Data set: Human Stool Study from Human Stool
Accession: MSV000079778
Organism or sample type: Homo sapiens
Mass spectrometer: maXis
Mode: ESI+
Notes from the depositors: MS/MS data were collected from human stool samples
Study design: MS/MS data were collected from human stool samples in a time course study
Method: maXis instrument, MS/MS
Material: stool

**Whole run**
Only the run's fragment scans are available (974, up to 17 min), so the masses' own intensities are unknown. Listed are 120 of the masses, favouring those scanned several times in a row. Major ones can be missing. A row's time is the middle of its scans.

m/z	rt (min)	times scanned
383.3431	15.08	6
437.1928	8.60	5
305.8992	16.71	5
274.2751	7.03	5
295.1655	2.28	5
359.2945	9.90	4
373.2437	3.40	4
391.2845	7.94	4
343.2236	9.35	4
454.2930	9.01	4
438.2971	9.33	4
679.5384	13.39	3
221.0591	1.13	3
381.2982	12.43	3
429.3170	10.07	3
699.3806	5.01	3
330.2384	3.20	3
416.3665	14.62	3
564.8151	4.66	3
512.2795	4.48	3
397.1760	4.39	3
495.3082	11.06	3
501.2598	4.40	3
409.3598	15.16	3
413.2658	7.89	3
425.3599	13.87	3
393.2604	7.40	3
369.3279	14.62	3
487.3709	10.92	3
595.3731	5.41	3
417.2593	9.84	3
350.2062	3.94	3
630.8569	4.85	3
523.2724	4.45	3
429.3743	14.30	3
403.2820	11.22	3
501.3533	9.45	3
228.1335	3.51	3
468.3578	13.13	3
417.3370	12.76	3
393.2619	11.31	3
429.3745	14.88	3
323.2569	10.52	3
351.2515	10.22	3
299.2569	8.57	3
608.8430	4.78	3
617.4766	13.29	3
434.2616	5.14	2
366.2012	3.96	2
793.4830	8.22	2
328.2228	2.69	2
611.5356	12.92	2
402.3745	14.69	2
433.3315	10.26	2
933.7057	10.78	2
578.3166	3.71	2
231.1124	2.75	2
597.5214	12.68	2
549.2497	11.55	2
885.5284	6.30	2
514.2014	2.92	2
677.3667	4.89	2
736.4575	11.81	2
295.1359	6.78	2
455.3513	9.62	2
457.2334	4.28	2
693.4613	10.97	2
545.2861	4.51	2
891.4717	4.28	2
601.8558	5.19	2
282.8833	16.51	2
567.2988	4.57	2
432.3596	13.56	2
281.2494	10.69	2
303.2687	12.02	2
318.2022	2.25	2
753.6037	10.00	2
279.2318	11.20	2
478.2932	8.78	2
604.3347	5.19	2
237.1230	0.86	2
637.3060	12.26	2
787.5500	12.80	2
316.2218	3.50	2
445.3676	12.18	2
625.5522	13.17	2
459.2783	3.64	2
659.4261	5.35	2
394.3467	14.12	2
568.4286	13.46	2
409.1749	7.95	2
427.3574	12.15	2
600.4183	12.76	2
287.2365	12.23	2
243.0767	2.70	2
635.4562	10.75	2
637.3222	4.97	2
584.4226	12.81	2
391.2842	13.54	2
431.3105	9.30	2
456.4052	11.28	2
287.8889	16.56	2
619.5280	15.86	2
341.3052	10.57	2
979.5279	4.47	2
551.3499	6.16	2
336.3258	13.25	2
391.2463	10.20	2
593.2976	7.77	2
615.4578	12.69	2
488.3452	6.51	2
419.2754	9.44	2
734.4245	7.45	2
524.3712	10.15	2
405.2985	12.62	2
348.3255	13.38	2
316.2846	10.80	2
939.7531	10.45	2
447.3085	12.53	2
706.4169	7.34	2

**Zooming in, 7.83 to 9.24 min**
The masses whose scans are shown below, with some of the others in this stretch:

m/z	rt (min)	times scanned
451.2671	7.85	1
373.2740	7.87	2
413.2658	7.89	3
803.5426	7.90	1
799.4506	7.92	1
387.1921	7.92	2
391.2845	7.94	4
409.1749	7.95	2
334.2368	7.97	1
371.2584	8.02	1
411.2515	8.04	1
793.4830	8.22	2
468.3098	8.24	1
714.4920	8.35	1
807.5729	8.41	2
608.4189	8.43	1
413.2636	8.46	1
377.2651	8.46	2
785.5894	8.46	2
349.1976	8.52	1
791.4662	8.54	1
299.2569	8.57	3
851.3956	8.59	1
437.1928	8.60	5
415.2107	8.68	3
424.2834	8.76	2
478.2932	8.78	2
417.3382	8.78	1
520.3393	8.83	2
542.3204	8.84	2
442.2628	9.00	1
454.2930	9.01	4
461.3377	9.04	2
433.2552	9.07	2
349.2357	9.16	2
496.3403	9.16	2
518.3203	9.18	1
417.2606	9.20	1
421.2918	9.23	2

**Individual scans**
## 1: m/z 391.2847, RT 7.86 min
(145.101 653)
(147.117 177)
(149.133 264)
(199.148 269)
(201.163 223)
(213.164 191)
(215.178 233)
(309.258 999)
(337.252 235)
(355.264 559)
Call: [M+H]+, C24H38O4, CC(CCC(=O)O)C1CCC2C3CCC4CC(O)CCC4(C)C3CC(=O)C12C, 12-Ketolithocholic acid [level 2]. Class: Steroids and steroid derivatives.
Peaks:
355.264 = C24H35O2+
337.252 = C24H33O+
309.258 = C23H33+
215.178 = C16H23+
213.164 = C16H21+
201.163 = C15H21+
199.148 = C15H19+
149.133 = C11H17+
147.117 = C11H15+
145.101 = C11H13+

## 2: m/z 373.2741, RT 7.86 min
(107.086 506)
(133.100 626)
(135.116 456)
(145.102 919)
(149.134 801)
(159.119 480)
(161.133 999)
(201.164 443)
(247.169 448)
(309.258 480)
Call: Elutes with scan 1, and together they fit one molecule, C24H38O4, as [M+H]+ there and [M+H-H2O]+ here. The ion is then C24H37O3+.
Candidates for C24H38O4 [M+H-H2O]+, with the chance of each:
3a,7k-chenodeoxy-cholic-acid, CC(CCC(=O)O)C1CCC2C3C(=O)CC4CC(O)CCC4(C)C3CCC12C (0.05)
CC(CCC(=O)O)C1CCC2C3CC(=O)C4CC(O)CCC4(C)C3CCC12C (0.04)
3beta-Hydroxy-11-oxo-5beta-cholan-24-oic Acid, CC(CCC(=O)O)C1CCC2C3CCC4CC(O)CCC4(C)C3C(=O)CC12C (0.04)
other (0.87)
Peaks:
309.258 = C23H33+
247.169 = C16H23O2+
201.164 = C15H21+
161.133 = C12H17+
145.102 = C11H13+
135.116 = C10H15+
133.100 = C10H13+
107.086 = C8H11+

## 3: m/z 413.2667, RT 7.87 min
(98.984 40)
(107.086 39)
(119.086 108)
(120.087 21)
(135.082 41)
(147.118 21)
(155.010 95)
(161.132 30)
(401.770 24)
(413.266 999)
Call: Elutes with scan 1, and the two masses fit one molecule, C24H38O4, as [M+H]+ there and [M+Na]+ here. That would make the ion C24H38NaO4+.
Peaks:
413.266 = C24H38NaO4+ precursor
161.132 = C12H17+
147.118 = C11H15+
119.086 = C9H11+
107.086 = C8H11+

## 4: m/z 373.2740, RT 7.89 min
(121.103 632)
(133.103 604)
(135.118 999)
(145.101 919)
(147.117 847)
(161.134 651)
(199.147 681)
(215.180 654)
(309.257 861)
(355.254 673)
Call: Elutes with scan 1, and together they fit one molecule, C24H38O4, as [M+H]+ there and [M+H-H2O]+ here. [M+H-H2O]+ of C24H38O4; a weak lead is 12-Ketolithocholic acid, CC(CCC(=O)O)C1CCC2C3CCC4CC(O)CCC4(C)C3CC(=O)C12C or something close to it. (p = 0.65). Likely class: Steroids and steroid derivatives.
Candidates, with the chance of each:
12-Ketolithocholic acid, CC(CCC(=O)O)C1CCC2C3CCC4CC(O)CCC4(C)C3CC(=O)C12C as [M+H-H2O]+ (0.44)
CC(C=CC(=O)O)C1CCC2C3CCC4CCCCC4(C)C3CC(=O)C12C as [M+H]+ (0.07)
other (0.49)
Peaks:
309.257 = C23H33+
215.180 = C16H23+
199.147 = C15H19+
147.117 = C11H15+
145.101 = C11H13+
135.118 = C10H15+

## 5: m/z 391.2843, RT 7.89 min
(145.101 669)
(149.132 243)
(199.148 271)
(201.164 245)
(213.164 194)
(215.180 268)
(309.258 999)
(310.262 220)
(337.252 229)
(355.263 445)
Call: [M+H]+ of 12-Ketolithocholic acid (C24H38O4); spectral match. O=C1CC2C(CCC3CC(O)CCC32C)C2CCC(C(C)CCC(=O)O)C12C. Compound class: Lipids and lipid-like molecules / Steroids and steroid derivatives.
Peaks:
355.263 = C24H35O2+
337.252 = C24H33O+
309.258 = C23H33+
215.180 = C16H23+
213.164 = C16H21+
201.164 = C15H21+
199.148 = C15H19+
149.132 = C11H17+
145.101 = C11H13+

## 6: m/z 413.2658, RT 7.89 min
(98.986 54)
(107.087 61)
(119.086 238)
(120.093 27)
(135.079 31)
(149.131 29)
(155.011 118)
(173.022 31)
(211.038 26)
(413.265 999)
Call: Comes out with scan 1, and the two masses fit one molecule, C24H38O4, as [M+H]+ there and [M+Na]+ here. The ion is then C24H38NaO4+.
Peaks:
413.265 = C24H38NaO4+ precursor
173.022 = C8H6NaO3+
119.086 = C9H11+

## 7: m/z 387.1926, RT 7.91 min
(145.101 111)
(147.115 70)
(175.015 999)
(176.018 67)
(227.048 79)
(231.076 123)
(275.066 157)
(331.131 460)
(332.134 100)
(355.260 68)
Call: Best ion formula, uncertain: C19H32O6P+. (p = 0.66).
Candidates for C19H31O6P [M+H]+, with the chance of each:
CC(C)(C)c1ccc(OP2(=O)OCC(CO)(CO)CO2)c(C(C)(C)C)c1 (in silico) (0.18)
other (0.82)
Peaks:
331.131 = C15H24O6P+
231.076 = C10H16O4P+
227.048 = C10H12O4P+
175.015 = C6H8O4P+
145.101 = C11H13+

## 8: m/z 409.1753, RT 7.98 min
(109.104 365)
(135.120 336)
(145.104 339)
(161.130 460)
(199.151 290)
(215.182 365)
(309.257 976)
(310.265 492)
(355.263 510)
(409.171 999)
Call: Best ion formula, uncertain: C21H26N2NaO5+. This ion alone may not settle the call. Much of the strong signal is not assigned to this ion.

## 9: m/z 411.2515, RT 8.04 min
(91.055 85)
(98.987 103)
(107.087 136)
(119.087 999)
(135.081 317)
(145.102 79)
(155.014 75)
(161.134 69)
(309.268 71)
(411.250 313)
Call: Best ion formula, uncertain: C26H35O4+. (p = 0.57).
Candidates for C26H34O4 [M+H]+, with the chance of each:
CCC(C)C1OC(c2ccc(C)c(C)c2)OC2COC(c3ccc(C)c(C)c3)OC21 (0.06)
CCc1ccc(C2OC3COC(c4ccc(CC)cc4)OC3C(C(C)CC)O2)cc1 (0.05)
other (0.89)
Peaks:
411.250 = C26H35O4+ precursor
161.134 = C12H17+
145.102 = C11H13+
135.081 = C9H11O+
119.087 = C9H11+
91.055 = C7H7+

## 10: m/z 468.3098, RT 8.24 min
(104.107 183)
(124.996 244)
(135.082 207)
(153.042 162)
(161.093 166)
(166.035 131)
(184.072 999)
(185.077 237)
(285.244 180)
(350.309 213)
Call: Lipid: LPC 14:0 (C22H46NO7P, [M+H]+).
Peaks:
285.244 = C17H33O3+
135.082 = C9H11O+
104.107 = C5H14NO+

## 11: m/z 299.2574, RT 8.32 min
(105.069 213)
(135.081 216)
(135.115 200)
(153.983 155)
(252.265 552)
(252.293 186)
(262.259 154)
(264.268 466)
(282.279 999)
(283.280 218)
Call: Best ion formula, uncertain: C18H35O3+. Much of the strong signal is not assigned to this ion.

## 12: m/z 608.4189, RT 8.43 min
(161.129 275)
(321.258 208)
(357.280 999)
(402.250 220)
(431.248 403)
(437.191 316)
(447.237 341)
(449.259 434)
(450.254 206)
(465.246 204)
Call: Unknown.

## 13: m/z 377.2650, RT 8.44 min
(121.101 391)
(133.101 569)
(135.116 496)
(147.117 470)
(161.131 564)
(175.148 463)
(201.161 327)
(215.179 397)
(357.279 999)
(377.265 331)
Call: Best ion formula, uncertain: C23H37O4+. (p = 0.79).
Peaks:
377.265 = C23H37O4+ precursor
215.179 = C16H23+
175.148 = C13H19+
147.117 = C11H15+
135.116 = C10H15+
133.101 = C10H13+
121.101 = C9H13+

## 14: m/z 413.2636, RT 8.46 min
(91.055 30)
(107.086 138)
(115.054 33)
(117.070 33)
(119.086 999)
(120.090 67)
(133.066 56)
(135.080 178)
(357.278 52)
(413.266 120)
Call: Best ion formula, uncertain: C24H38NaO4+. Possibly formed in the source. (p = 0.85).
Peaks:
413.266 = C24H38NaO4+ precursor
135.080 = C9H11O+
133.066 = C9H9O+
119.086 = C9H11+
107.086 = C8H11+

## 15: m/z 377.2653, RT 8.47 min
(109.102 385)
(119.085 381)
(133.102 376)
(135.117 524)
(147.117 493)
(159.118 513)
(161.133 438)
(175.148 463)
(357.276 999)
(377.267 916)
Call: Best ion formula, uncertain: C23H37O4+. (p = 0.79).
Peaks:
377.267 = C23H37O4+ precursor
175.148 = C13H19+
161.133 = C12H17+
159.118 = C12H15+
147.117 = C11H15+
135.117 = C10H15+
133.102 = C10H13+
119.085 = C9H11+
109.102 = C8H13+

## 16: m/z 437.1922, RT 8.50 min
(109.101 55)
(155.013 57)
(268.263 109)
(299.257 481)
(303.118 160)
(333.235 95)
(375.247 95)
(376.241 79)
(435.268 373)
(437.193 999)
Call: Best ion formula, uncertain: C24H30NaO6+.

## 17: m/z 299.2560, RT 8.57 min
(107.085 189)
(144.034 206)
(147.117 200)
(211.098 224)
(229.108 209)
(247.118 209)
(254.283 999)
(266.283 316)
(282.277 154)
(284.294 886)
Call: Unknown.

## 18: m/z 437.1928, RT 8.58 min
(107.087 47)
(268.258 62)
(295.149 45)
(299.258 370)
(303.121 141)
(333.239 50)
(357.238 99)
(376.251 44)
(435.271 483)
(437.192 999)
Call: Best ion formula, uncertain: C24H30NaO6+. A better scan would help confirm this.

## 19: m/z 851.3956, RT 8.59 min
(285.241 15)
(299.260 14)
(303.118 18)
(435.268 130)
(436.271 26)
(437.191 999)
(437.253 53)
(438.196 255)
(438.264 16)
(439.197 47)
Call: Best ion formula, uncertain: C48H60NaO12+. (p = 0.79)

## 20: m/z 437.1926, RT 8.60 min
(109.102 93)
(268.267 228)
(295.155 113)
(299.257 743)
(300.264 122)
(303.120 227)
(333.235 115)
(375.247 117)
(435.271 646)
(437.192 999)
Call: Best ion formula, uncertain: C24H30NaO6+. A better scan would help confirm this. Much of the strong signal is not assigned to this ion.

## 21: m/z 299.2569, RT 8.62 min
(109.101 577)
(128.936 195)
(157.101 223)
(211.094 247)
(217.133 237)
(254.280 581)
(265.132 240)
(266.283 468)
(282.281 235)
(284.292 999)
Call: Best ion formula, uncertain: C18H35O3+. Much of the strong signal is not assigned to this ion.

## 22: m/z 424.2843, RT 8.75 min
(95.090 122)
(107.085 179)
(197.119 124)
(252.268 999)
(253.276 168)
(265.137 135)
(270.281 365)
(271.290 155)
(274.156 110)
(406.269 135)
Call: Candidate ion formulas, none certain: C20H43NO6P+ 0.09. Low-mass fragments fit 107.085 C8H11+.

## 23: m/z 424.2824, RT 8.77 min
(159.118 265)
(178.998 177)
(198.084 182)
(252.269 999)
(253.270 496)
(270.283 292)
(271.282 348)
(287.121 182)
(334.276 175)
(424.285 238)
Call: Low-mass fragments fit 159.118 C12H15+.

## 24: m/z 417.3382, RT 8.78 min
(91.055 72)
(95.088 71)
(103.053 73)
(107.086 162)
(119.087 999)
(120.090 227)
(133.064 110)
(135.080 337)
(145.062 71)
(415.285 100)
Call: Best ion formula, uncertain: C27H45O3+. (p = 0.66).
Candidates for C27H44O3 [M+H]+, with the chance of each:
Calcitriol, C=C1C(=CC=C2CCCC3(C)C2CCC3C(C)CCCC(C)(C)O)CC(O)CC1O (0.25)
Secalciferol, C=C1CCC(O)CC1=CC=C1CCCC2(C)C1CCC2C(C)CCC(O)C(C)(C)O (0.14)
Tacalcitol, C=C1C(=CC=C2CCCC3(C)C2CCC3C(C)CCC(O)C(C)C)CC(O)CC1O (0.04)
other (0.57)
Peaks:
135.080 = C9H11O+
133.064 = C9H9O+
119.087 = C9H11+
107.086 = C8H11+
91.055 = C7H7+

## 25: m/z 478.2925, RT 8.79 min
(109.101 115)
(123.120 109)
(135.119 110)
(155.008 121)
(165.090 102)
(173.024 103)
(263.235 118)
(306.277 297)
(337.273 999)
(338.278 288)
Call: Lipid: LPE 18:2 (C23H44NO7P, [M+H]+).
Peaks:
337.273 = C21H37O3+
306.277 = C20H36NO+
263.235 = C18H31O+
109.101 = C8H13+

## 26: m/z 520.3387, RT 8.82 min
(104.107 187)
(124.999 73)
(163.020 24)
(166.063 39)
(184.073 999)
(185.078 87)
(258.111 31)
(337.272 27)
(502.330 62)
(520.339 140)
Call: Fragments are those of a lysophosphatidylcholine. Mass fits LPC 18:2, C26H50NO7P, as [M+H]+.
Peaks:
520.339 = C26H51NO7P+ precursor
502.330 = C26H49NO6P+
184.073 = C5H15NO4P+
124.999 = C2H6O4P+
104.107 = C5H14NO+

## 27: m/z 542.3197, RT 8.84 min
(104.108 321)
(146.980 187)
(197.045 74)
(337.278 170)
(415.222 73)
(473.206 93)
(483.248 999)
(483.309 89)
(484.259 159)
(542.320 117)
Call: Appears at about the same time as scan 26, and together they fit one molecule, C26H50NO7P, as [M+H]+ there and [M+Na]+ here. A weak lead: LPC 18:2, C26H50NO7P, [M+Na]+. (p = 0.58).
Peaks:
542.320 = C26H50NNaO7P+ precursor
483.248 = C23H41NaO7P+
104.108 = C5H14NO+

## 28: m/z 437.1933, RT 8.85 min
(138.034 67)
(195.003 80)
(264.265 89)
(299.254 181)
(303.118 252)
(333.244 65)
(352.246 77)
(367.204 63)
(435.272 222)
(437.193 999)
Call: Best ion formula, uncertain: C24H30NaO6+. This ion alone may not settle the call.

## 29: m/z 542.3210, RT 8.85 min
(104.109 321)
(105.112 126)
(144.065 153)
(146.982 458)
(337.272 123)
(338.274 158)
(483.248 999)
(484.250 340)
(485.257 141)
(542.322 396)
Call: Elutes with scan 26, and the two masses fit one molecule, C26H50NO7P, as [M+H]+ there and [M+Na]+ here. Probably LPC 18:2, C26H50NO7P, as [M+Na]+. A better scan would help confirm this. (p = 0.76).
Peaks:
542.322 = C26H50NNaO7P+ precursor
483.248 = C23H41NaO7P+
146.982 = C2H5NaO4P+
144.065 = C6H10NO3+

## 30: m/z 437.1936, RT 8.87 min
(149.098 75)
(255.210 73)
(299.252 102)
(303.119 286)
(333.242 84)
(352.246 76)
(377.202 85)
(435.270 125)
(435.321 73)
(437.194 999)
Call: Ion formula C24H30NaO6+; adduct and structure open. This ion alone may not settle the call.

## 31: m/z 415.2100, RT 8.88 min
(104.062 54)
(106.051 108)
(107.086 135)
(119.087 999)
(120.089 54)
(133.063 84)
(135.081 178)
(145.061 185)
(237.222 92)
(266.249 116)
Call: Best ion formula, uncertain: C22H32NaO6+. (p = 0.68). Likely class: Prenol lipids.
Candidates for C22H32O6 [M+Na]+, with the chance of each:
CC(=O)OC1(C)C(OC(=O)C2(C)OC2C)CCC2(C)CC(=O)C(=C(C)C)CC21 (0.45)
other (0.55)
Peaks:
237.222 = C16H29O+
135.081 = C9H11O+
133.063 = C7H10NaO+
119.087 = C9H11+
107.086 = C8H11+

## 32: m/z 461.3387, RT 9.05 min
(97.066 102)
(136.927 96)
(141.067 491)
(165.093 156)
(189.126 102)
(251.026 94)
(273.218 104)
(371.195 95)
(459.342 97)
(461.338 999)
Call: No confident match or formula.

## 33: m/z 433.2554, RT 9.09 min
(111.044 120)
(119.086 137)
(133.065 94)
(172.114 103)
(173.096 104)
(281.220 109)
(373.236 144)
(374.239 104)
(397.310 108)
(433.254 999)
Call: Best ion formula, uncertain: C21H33N6O4+. The call may need more than this one scan. (p = 0.60).
Peaks:
433.254 = C21H33N6O4+ precursor
373.236 = C19H29N6O2+
173.096 = C12H13O+
133.065 = C9H9O+
119.086 = C9H11+
111.044 = C6H7O2+

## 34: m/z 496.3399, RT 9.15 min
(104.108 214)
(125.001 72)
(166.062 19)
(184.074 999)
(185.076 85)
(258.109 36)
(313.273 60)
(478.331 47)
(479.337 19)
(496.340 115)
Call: Level 3: LPC 16:0 | C24H50NO7P | [M+H]+. The spectrum gives chain length, not branching or attachment site.
Peaks:
496.340 = C24H51NO7P+ precursor
478.331 = C24H49NO6P+
313.273 = C19H37O3+
184.074 = C5H15NO4P+
125.001 = C2H6O4P+
104.108 = C5H14NO+

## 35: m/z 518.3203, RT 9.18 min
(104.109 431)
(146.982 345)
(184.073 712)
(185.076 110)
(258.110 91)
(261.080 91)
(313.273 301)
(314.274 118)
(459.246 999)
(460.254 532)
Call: Elutes with scan 34, and together they fit one molecule, C24H50NO7P, as [M+H]+ there and [M+Na]+ here. Probably LPC 16:0, C24H50NO7P, as [M+Na]+. (p = 0.82).
Peaks:
459.246 = C21H41NaO7P+
313.273 = C19H37O3+
146.982 = C2H5NaO4P+

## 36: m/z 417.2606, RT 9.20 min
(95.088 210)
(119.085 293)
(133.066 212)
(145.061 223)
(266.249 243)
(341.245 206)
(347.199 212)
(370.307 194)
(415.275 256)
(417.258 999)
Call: Best ion formula, uncertain: C23H38NaO5+. A better scan would help confirm this. Much of the strong signal is not assigned to this ion.

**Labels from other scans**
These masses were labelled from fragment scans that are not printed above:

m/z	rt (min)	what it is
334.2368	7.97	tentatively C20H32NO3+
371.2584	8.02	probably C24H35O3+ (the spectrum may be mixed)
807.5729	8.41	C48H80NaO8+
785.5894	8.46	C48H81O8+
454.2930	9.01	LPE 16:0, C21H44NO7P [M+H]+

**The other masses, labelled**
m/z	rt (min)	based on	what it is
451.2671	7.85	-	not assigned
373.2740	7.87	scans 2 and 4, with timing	probably [M+H-H2O]+ of the molecule that gives 391.2845 (putatively 12-Ketolithocholic acid)
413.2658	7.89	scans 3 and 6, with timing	probably [M+Na]+ of the molecule that gives 391.2845 (putatively 12-Ketolithocholic acid)
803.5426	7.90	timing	probably [2M+Na]+ of the molecule that gives 391.2845 (putatively 12-Ketolithocholic acid)
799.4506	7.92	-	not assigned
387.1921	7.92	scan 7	tentatively C19H32O6P+
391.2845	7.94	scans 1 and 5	putatively 12-Ketolithocholic acid, C24H38O4 [M+H]+
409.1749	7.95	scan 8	tentatively C21H26N2NaO5+ (the spectrum may be mixed)
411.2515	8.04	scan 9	tentatively C26H35O4+
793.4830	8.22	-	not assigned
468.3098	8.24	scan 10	LPC 14:0, C22H46NO7P [M+H]+
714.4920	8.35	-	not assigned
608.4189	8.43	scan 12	not assigned
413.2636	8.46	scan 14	tentatively C24H38NaO4+
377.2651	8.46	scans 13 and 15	tentatively C23H37O4+
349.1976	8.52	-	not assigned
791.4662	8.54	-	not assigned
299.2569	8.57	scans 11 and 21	tentatively C18H35O3+ (the spectrum may be mixed)
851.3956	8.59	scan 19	tentatively C48H60NaO12+
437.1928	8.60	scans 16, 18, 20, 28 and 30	tentatively C24H30NaO6+
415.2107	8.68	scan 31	tentatively C22H32NaO6+
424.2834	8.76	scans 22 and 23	not assigned
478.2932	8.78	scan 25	LPE 18:2, C23H44NO7P [M+H]+
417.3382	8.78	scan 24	tentatively C27H45O3+
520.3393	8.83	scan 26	LPC 18:2, C26H50NO7P [M+H]+
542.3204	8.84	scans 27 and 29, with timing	probably [M+Na]+ of the molecule that gives 520.3393 (LPC 18:2)
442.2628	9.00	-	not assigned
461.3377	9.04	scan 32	not assigned
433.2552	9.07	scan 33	tentatively C21H33N6O4+
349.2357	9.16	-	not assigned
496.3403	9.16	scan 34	LPC 16:0, C24H50NO7P [M+H]+
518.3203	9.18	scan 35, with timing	probably [M+Na]+ of the molecule that gives 496.3403 (LPC 16:0)
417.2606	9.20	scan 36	tentatively C23H38NaO5+ (the spectrum may be mixed)
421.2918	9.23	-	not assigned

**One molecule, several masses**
- At 7.94 min, 4 masses probably come from one molecule, putatively 12-Ketolithocholic acid (C24H38O4): 391.2845 [M+H]+, 413.2658 [M+Na]+, 373.2740 [M+H-H2O]+ and 803.5426 [2M+Na]+.
- At 8.83 min, 2 masses probably come from one molecule, LPC 18:2 (C26H50NO7P): 520.3393 [M+H]+ and 542.3204 [M+Na]+.
- At 9.16 min, 2 masses probably come from one molecule, LPC 16:0 (C24H50NO7P): 496.3403 [M+H]+ and 518.3203 [M+Na]+.